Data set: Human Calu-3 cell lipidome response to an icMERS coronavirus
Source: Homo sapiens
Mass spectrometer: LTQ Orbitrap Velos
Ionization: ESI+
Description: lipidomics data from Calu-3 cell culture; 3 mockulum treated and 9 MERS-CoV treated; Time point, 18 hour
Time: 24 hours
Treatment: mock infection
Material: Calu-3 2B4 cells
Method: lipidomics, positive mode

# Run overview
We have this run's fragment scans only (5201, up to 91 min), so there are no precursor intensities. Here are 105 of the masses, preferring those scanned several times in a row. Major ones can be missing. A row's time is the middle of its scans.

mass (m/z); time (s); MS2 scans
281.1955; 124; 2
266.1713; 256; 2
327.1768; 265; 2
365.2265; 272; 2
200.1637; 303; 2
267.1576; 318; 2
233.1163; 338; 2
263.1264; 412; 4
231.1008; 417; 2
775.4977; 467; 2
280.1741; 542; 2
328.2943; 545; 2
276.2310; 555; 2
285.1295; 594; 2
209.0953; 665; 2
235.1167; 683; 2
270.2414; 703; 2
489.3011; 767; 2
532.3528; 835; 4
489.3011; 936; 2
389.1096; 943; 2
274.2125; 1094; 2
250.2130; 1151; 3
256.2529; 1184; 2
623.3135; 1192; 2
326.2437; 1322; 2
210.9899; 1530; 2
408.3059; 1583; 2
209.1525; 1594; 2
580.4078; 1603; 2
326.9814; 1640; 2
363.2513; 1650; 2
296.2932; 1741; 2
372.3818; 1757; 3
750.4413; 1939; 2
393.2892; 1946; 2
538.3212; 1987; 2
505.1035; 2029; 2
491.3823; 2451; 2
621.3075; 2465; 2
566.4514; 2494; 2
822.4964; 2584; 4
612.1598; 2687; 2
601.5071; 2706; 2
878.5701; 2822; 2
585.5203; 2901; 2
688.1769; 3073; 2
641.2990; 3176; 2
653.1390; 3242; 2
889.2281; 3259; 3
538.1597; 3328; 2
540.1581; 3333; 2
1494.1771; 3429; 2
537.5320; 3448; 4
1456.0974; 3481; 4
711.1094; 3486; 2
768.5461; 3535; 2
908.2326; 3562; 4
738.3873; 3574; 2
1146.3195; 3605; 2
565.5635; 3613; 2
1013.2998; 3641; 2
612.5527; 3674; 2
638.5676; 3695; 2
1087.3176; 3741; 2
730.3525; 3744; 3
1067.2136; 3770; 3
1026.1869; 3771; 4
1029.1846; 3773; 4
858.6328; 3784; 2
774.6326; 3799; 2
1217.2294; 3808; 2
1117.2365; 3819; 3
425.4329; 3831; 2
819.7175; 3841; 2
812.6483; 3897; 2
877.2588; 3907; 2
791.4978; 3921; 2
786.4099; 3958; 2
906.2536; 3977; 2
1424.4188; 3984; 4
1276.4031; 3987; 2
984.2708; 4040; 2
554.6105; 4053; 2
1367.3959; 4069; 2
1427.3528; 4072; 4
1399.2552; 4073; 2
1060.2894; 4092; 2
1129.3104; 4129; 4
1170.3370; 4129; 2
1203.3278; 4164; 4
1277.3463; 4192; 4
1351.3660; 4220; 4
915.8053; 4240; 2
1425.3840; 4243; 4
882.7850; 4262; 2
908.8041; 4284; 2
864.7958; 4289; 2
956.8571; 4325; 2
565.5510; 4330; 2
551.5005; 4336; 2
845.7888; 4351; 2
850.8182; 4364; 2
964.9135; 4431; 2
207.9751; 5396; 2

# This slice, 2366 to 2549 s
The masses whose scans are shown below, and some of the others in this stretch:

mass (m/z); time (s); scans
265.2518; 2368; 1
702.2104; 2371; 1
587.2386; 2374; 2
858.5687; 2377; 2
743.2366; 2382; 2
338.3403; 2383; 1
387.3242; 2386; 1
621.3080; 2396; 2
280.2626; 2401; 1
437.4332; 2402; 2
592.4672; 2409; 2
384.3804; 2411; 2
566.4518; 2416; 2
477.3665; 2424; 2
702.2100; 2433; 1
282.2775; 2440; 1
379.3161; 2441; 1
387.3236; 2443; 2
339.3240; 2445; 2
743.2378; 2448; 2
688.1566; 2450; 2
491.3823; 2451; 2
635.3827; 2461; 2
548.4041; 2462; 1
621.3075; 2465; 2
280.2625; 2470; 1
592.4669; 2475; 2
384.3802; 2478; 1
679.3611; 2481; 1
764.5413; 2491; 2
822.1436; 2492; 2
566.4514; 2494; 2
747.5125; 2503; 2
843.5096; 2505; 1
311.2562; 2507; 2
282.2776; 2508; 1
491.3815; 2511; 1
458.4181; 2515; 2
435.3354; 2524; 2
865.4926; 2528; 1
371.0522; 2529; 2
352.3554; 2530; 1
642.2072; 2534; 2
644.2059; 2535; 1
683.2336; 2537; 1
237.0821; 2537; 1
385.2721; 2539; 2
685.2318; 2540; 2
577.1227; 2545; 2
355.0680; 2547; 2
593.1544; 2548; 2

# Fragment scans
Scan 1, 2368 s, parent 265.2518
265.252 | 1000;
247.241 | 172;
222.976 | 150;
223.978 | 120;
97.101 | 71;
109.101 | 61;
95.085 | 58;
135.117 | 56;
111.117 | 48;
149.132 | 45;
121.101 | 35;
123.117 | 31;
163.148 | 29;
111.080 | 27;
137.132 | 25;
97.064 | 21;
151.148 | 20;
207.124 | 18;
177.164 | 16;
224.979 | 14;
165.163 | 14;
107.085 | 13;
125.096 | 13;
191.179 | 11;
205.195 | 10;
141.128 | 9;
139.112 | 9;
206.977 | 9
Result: The ion is C18H33O+.
Fragment ions: 265.252 = precursor; 247.241 = C18H31+ (H2O lost); 205.195 = C15H25+ (C3H8O lost); 191.179 = C14H23+ (C4H10O lost); 177.164 = C13H21+ (C5H12O lost); 165.163 = C12H21+; 163.148 = C12H19+; 151.148 = C11H19+; 149.132 = C11H17+; 141.128 = C9H17O+; 139.112 = C9H15O+; 137.132 = C10H17+; 135.117 = C10H15+; 125.096 = C8H13O+; 123.117 = C9H15+; 121.101 = C9H13+; 111.117 = C8H15+; 111.080 = C7H11O+; 109.101 = C8H13+; 107.085 = C8H11+; 97.101 = C7H13+; 97.064 = C6H9O+; 95.085 = C7H11+

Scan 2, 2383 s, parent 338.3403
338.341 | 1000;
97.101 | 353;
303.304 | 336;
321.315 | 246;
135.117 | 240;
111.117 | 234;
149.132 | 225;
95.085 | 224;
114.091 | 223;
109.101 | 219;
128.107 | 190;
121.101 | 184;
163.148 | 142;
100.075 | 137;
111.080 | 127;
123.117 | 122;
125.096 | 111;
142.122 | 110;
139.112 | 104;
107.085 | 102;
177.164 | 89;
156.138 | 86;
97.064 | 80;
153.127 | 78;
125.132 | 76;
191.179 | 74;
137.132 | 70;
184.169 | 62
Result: [M+H]+ of FA 22:1 amide, C22H43NO.
Fragment ions: 338.341 = precursor; 321.315 = C22H41O+ (NH3 lost); 303.304 = C22H39+ (H2O + NH3 lost); 184.169 = C11H22NO+; 177.164 = C13H21+; 163.148 = C12H19+; 156.138 = C9H18NO+; 153.127 = C10H17O+; 149.132 = C11H17+; 142.122 = C8H16NO+; 139.112 = C9H15O+; 137.132 = C10H17+; 135.117 = C10H15+; 128.107 = C7H14NO+; 125.132 = C9H17+; 125.096 = C8H13O+; 123.117 = C9H15+; 121.101 = C9H13+; 114.091 = C6H12NO+; 111.117 = C8H15+; 111.080 = C7H11O+; 109.101 = C8H13+; 107.085 = C8H11+; 100.075 = C5H10NO+; 97.101 = C7H13+; 97.064 = C6H9O+; 95.085 = C7H11+

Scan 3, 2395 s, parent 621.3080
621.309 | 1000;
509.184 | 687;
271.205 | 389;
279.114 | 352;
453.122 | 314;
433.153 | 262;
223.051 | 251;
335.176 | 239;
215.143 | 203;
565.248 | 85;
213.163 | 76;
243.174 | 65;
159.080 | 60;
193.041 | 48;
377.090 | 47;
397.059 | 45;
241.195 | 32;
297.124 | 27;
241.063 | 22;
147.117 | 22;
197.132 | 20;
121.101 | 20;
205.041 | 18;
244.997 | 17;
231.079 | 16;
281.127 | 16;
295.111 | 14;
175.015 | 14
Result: C33H51O7P2+; most likely C33H50O7P2 as [M+H]+. No structure assigned. Likely class: Benzene and substituted derivatives.
Fragment ions: 621.309 = precursor; 565.248 = C29H43O7P2+ (C4H8 lost); 509.184 = C25H35O7P2+; 453.122 = C21H27O7P2+; 433.153 = C19H31O7P2+; 397.059 = C17H19O7P2+; 377.090 = C15H23O7P2+; 335.176 = C19H28O3P+; 279.114 = C15H20O3P+; 271.205 = C19H27O+; 243.174 = C17H23O+; 241.195 = C18H25+; 223.051 = C11H12O3P+; 215.143 = C15H19O+; 213.163 = C16H21+; 159.080 = C11H11O+

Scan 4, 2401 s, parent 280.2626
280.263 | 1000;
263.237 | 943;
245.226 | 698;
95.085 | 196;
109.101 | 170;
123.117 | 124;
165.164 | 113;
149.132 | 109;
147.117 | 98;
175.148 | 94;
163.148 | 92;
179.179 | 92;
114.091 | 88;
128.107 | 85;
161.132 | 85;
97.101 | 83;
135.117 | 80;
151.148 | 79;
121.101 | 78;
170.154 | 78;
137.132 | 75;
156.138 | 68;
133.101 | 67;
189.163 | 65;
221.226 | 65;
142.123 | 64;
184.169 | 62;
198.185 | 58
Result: The ion is C18H34NO+.
Fragment ions: 280.263 = precursor; 263.237 = C18H31O+ (NH3 lost); 245.226 = C18H29+ (H2O + NH3 lost); 221.226 = C16H29+ (C2H5NO lost); 198.185 = C12H24NO+ (C6H10 lost); 184.169 = C11H22NO+ (C7H12 lost); 179.179 = C13H23+; 170.154 = C10H20NO+; 165.164 = C12H21+; 163.148 = C12H19+; 156.138 = C9H18NO+; 151.148 = C11H19+; 149.132 = C11H17+; 147.117 = C11H15+; 142.123 = C8H16NO+; 137.132 = C10H17+; 135.117 = C10H15+; 133.101 = C10H13+; 128.107 = C7H14NO+; 123.117 = C9H15+; 121.101 = C9H13+; 114.091 = C6H12NO+; 109.101 = C8H13+; 97.101 = C7H13+; 95.085 = C7H11+

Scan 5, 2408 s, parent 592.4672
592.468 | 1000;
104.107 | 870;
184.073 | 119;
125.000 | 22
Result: [M+H]+ of LPC O-24:1, C32H66NO6P.
Fragment ions: 592.468 = precursor; 184.073 = C5H15NO4P+; 104.107 = C5H14NO+

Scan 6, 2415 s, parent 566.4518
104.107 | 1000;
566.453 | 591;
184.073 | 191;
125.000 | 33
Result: The ion is C30H65NO6P+.
Fragment ions: 566.453 = precursor; 184.073 = C5H15NO4P+; 104.107 = C5H14NO+

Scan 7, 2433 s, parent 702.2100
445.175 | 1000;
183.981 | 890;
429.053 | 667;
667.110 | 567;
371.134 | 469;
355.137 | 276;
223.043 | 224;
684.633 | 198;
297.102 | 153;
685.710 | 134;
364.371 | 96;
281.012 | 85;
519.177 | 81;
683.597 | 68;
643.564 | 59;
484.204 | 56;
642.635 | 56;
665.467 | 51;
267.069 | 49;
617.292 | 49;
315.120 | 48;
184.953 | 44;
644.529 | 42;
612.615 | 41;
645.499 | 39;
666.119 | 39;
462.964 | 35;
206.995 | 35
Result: Ion C30H35F3N3O13+; neutral C30H34F3N3O13, RDBE 14; structure open.
Fragment ions: 429.053 = C17H12F3N2O8+; 281.012 = C6H8F3O9+; 267.069 = C7H14F3O7+

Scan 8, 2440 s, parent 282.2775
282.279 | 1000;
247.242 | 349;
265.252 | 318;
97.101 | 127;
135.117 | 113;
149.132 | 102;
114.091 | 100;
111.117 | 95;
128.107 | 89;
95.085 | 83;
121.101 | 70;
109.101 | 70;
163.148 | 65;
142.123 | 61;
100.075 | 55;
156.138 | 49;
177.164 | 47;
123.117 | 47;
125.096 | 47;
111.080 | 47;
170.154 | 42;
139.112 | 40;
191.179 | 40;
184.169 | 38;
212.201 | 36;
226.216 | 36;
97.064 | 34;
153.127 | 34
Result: C18H35NO, seen as [M+H]+: FA 18:1 amide.
Fragment ions: 282.279 = precursor; 265.252 = C18H33O+ (NH3 lost); 247.242 = C18H31+ (H2O + NH3 lost); 226.216 = C14H28NO+ (C4H8 lost); 212.201 = C13H26NO+ (C5H10 lost); 184.169 = C11H22NO+ (C7H14 lost); 170.154 = C10H20NO+; 156.138 = C9H18NO+; 153.127 = C10H17O+; 149.132 = C11H17+; 142.123 = C8H16NO+; 139.112 = C9H15O+; 135.117 = C10H15+; 128.107 = C7H14NO+; 125.096 = C8H13O+; 123.117 = C9H15+; 121.101 = C9H13+; 114.091 = C6H12NO+; 111.117 = C8H15+; 111.080 = C7H11O+; 109.101 = C8H13+; 100.075 = C5H10NO+; 97.101 = C7H13+; 97.064 = C6H9O+; 95.085 = C7H11+

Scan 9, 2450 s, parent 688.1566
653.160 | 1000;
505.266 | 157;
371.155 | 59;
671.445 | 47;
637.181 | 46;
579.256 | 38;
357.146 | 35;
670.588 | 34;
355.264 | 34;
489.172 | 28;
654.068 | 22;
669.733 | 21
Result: Reads as siloxane background ion. A better scan would help confirm this.

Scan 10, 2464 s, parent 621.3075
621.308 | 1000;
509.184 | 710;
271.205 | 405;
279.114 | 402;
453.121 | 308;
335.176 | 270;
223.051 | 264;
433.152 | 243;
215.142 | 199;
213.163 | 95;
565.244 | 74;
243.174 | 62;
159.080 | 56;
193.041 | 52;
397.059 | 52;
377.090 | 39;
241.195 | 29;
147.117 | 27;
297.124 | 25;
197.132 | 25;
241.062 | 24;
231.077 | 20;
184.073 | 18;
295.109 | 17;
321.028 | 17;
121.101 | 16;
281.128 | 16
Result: C33H51O7P2+; most likely C33H50O7P2 as [M+H]+. No structure assigned. Likely class: Benzene and substituted derivatives.
Fragment ions: 621.308 = precursor; 509.184 = C25H35O7P2+; 453.121 = C21H27O7P2+; 433.152 = C19H31O7P2+; 397.059 = C17H19O7P2+; 377.090 = C15H23O7P2+; 335.176 = C19H28O3P+; 279.114 = C15H20O3P+; 271.205 = C19H27O+; 243.174 = C17H23O+; 241.195 = C18H25+; 223.051 = C11H12O3P+; 215.142 = C15H19O+; 213.163 = C16H21+; 159.080 = C11H11O+

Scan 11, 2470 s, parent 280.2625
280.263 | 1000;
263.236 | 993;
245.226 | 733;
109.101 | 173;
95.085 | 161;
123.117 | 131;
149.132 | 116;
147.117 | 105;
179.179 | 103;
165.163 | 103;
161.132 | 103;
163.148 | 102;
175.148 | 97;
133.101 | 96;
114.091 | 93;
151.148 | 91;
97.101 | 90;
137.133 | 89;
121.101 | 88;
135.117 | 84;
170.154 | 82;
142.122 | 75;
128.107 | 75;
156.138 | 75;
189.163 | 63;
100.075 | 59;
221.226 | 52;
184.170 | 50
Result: The ion is C18H34NO+.
Fragment ions: 280.263 = precursor; 263.236 = C18H31O+ (NH3 lost); 245.226 = C18H29+ (H2O + NH3 lost); 221.226 = C16H29+ (C2H5NO lost); 184.170 = C11H22NO+ (C7H12 lost); 179.179 = C13H23+; 170.154 = C10H20NO+; 165.163 = C12H21+; 163.148 = C12H19+; 156.138 = C9H18NO+; 151.148 = C11H19+; 149.132 = C11H17+; 147.117 = C11H15+; 142.122 = C8H16NO+; 137.133 = C10H17+; 135.117 = C10H15+; 133.101 = C10H13+; 128.107 = C7H14NO+; 123.117 = C9H15+; 121.101 = C9H13+; 114.091 = C6H12NO+; 109.101 = C8H13+; 100.075 = C5H10NO+; 97.101 = C7H13+; 95.085 = C7H11+

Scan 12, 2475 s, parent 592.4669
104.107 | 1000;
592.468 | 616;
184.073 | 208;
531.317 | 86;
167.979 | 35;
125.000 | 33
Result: [M+H]+ of LPC O-24:1, C32H66NO6P.
Fragment ions: 592.468 = precursor; 184.073 = C5H15NO4P+; 104.107 = C5H14NO+

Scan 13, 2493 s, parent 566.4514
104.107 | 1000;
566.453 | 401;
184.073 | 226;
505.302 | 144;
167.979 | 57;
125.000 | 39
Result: C30H65NO6P+; most likely C30H64NO6P as [M+H]+. No structure assigned. Likely class: Glycerophospholipids.
Fragment ions: 566.453 = precursor; 184.073 = C5H15NO4P+; 104.107 = C5H14NO+

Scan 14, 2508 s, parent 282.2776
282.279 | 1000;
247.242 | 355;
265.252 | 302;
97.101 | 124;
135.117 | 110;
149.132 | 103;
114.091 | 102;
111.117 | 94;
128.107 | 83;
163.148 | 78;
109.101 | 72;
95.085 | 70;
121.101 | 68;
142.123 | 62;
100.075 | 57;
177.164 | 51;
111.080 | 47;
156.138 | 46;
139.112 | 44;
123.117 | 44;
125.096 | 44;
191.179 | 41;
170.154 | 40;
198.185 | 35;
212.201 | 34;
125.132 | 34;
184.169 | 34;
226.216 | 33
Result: [M+H]+ of FA 18:1 amide, C18H35NO; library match, given at the level the spectrum supports. Class: fatty acid amide.
Fragment ions: 282.279 = precursor; 265.252 = C18H33O+ (NH3 lost); 247.242 = C18H31+ (H2O + NH3 lost); 226.216 = C14H28NO+ (C4H8 lost); 212.201 = C13H26NO+ (C5H10 lost); 198.185 = C12H24NO+ (C6H12 lost); 184.169 = C11H22NO+ (C7H14 lost); 170.154 = C10H20NO+; 156.138 = C9H18NO+; 149.132 = C11H17+; 142.123 = C8H16NO+; 139.112 = C9H15O+; 135.117 = C10H15+; 128.107 = C7H14NO+; 125.132 = C9H17+; 125.096 = C8H13O+; 123.117 = C9H15+; 121.101 = C9H13+; 114.091 = C6H12NO+; 111.117 = C8H15+; 111.080 = C7H11O+; 109.101 = C8H13+; 100.075 = C5H10NO+; 97.101 = C7H13+; 95.085 = C7H11+

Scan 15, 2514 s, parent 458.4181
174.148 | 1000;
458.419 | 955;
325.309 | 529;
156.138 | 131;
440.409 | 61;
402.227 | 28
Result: C27H56NO4+; most likely C27H55NO4 as [M+H]+. No structure assigned. Likely class: Fatty Acyls.
Ranked candidates for C27H55NO4 [M+H]+: CCCCCCCCCCCCCCCCCC(=O)OC(C)CN(CC(C)O)CC(C)O (in silico), p=10%; none of these, p=90%
Fragment ions: 458.419 = precursor; 440.409 = C27H54NO3+ (H2O lost); 325.309 = C21H41O2+; 174.148 = C9H20NO2+; 156.138 = C9H18NO+

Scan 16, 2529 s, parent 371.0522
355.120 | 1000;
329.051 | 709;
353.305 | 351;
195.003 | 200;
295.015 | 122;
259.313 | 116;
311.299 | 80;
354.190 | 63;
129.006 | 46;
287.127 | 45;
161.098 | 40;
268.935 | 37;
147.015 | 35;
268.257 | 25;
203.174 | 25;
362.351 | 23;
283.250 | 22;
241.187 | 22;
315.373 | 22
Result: Reads as metal adduct ion. A better scan would help confirm this.

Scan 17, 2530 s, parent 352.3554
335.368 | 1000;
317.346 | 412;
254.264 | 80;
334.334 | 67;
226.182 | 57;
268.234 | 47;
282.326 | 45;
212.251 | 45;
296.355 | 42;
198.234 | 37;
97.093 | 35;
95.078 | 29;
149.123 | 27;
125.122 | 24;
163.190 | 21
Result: The ion is C23H46NO+. A better scan would help confirm this. Much of the strong signal is not assigned to this ion.

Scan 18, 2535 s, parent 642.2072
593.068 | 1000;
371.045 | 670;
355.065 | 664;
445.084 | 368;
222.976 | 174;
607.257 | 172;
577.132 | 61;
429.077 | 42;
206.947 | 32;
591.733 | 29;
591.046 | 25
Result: Reads as siloxane background ion. A better scan would help confirm this.

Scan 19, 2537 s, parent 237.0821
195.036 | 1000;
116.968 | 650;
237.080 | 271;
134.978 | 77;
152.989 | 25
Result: Reads as inorganic or metal-containing ion.

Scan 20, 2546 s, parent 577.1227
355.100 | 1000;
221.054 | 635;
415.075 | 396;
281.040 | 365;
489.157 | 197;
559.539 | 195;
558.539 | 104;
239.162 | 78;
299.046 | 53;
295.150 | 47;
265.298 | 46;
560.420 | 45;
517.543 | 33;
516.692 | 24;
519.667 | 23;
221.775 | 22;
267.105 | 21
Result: Reads as siloxane background ion. A better scan would help confirm this.

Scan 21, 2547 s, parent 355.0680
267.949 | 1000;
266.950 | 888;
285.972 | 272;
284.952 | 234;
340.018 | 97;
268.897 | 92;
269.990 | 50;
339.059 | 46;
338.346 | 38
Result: Reads as siloxane background ion. A better scan would help confirm this.

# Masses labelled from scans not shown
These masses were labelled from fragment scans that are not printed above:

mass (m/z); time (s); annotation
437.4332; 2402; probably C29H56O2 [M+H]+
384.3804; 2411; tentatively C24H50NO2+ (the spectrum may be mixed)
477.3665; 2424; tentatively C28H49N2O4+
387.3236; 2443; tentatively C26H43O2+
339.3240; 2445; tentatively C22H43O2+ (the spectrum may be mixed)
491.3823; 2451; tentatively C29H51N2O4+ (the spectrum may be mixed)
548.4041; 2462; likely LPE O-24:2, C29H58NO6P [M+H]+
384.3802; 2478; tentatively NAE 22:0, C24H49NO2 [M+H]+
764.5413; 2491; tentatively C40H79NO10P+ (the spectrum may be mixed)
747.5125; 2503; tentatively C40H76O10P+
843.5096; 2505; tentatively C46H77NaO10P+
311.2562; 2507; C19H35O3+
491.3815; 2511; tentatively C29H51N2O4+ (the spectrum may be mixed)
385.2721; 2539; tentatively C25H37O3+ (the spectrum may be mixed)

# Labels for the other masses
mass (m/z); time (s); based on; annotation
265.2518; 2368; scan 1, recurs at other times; C18H33O+ (perhaps background, or a peak's tail)
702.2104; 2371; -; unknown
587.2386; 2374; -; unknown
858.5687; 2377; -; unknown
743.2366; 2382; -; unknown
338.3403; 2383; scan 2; FA 22:1 amide, C22H43NO [M+H]+, usually a lab contaminant
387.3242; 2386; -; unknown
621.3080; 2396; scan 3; probably C33H50O7P2 [M+H]+
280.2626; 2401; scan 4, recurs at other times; C18H34NO+ (perhaps background, or a peak's tail)
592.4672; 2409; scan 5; LPC O-24:1, C32H66NO6P [M+H]+
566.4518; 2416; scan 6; C30H65NO6P+
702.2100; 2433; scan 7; C30H35F3N3O13+
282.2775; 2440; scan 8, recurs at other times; putatively FA 18:1 amide, C18H35NO [M+H]+, usually a lab contaminant (perhaps background, or a peak's tail)
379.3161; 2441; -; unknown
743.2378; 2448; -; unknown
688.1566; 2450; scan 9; probably a siloxane background ion
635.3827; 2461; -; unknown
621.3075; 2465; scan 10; probably C33H50O7P2 [M+H]+
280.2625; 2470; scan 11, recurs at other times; C18H34NO+ (perhaps background, or a peak's tail)
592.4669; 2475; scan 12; LPC O-24:1, C32H66NO6P [M+H]+
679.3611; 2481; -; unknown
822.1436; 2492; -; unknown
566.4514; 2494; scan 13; probably C30H64NO6P [M+H]+
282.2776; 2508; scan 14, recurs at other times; putatively FA 18:1 amide, C18H35NO [M+H]+, usually a lab contaminant (perhaps background, or a peak's tail)
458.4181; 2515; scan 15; probably C27H55NO4 [M+H]+
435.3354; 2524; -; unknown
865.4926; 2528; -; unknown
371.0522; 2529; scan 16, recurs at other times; probably a metal adduct ion (perhaps background, or a peak's tail)
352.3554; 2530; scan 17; probably C23H46NO+ (the spectrum may be mixed)
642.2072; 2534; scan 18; probably a siloxane background ion
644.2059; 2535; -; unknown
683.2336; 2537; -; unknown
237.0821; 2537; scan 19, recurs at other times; probably an inorganic or metal-containing ion (perhaps background, or a peak's tail)
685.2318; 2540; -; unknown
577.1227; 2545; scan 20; probably a siloxane background ion
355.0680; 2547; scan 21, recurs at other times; probably a siloxane background ion (perhaps background, or a peak's tail)
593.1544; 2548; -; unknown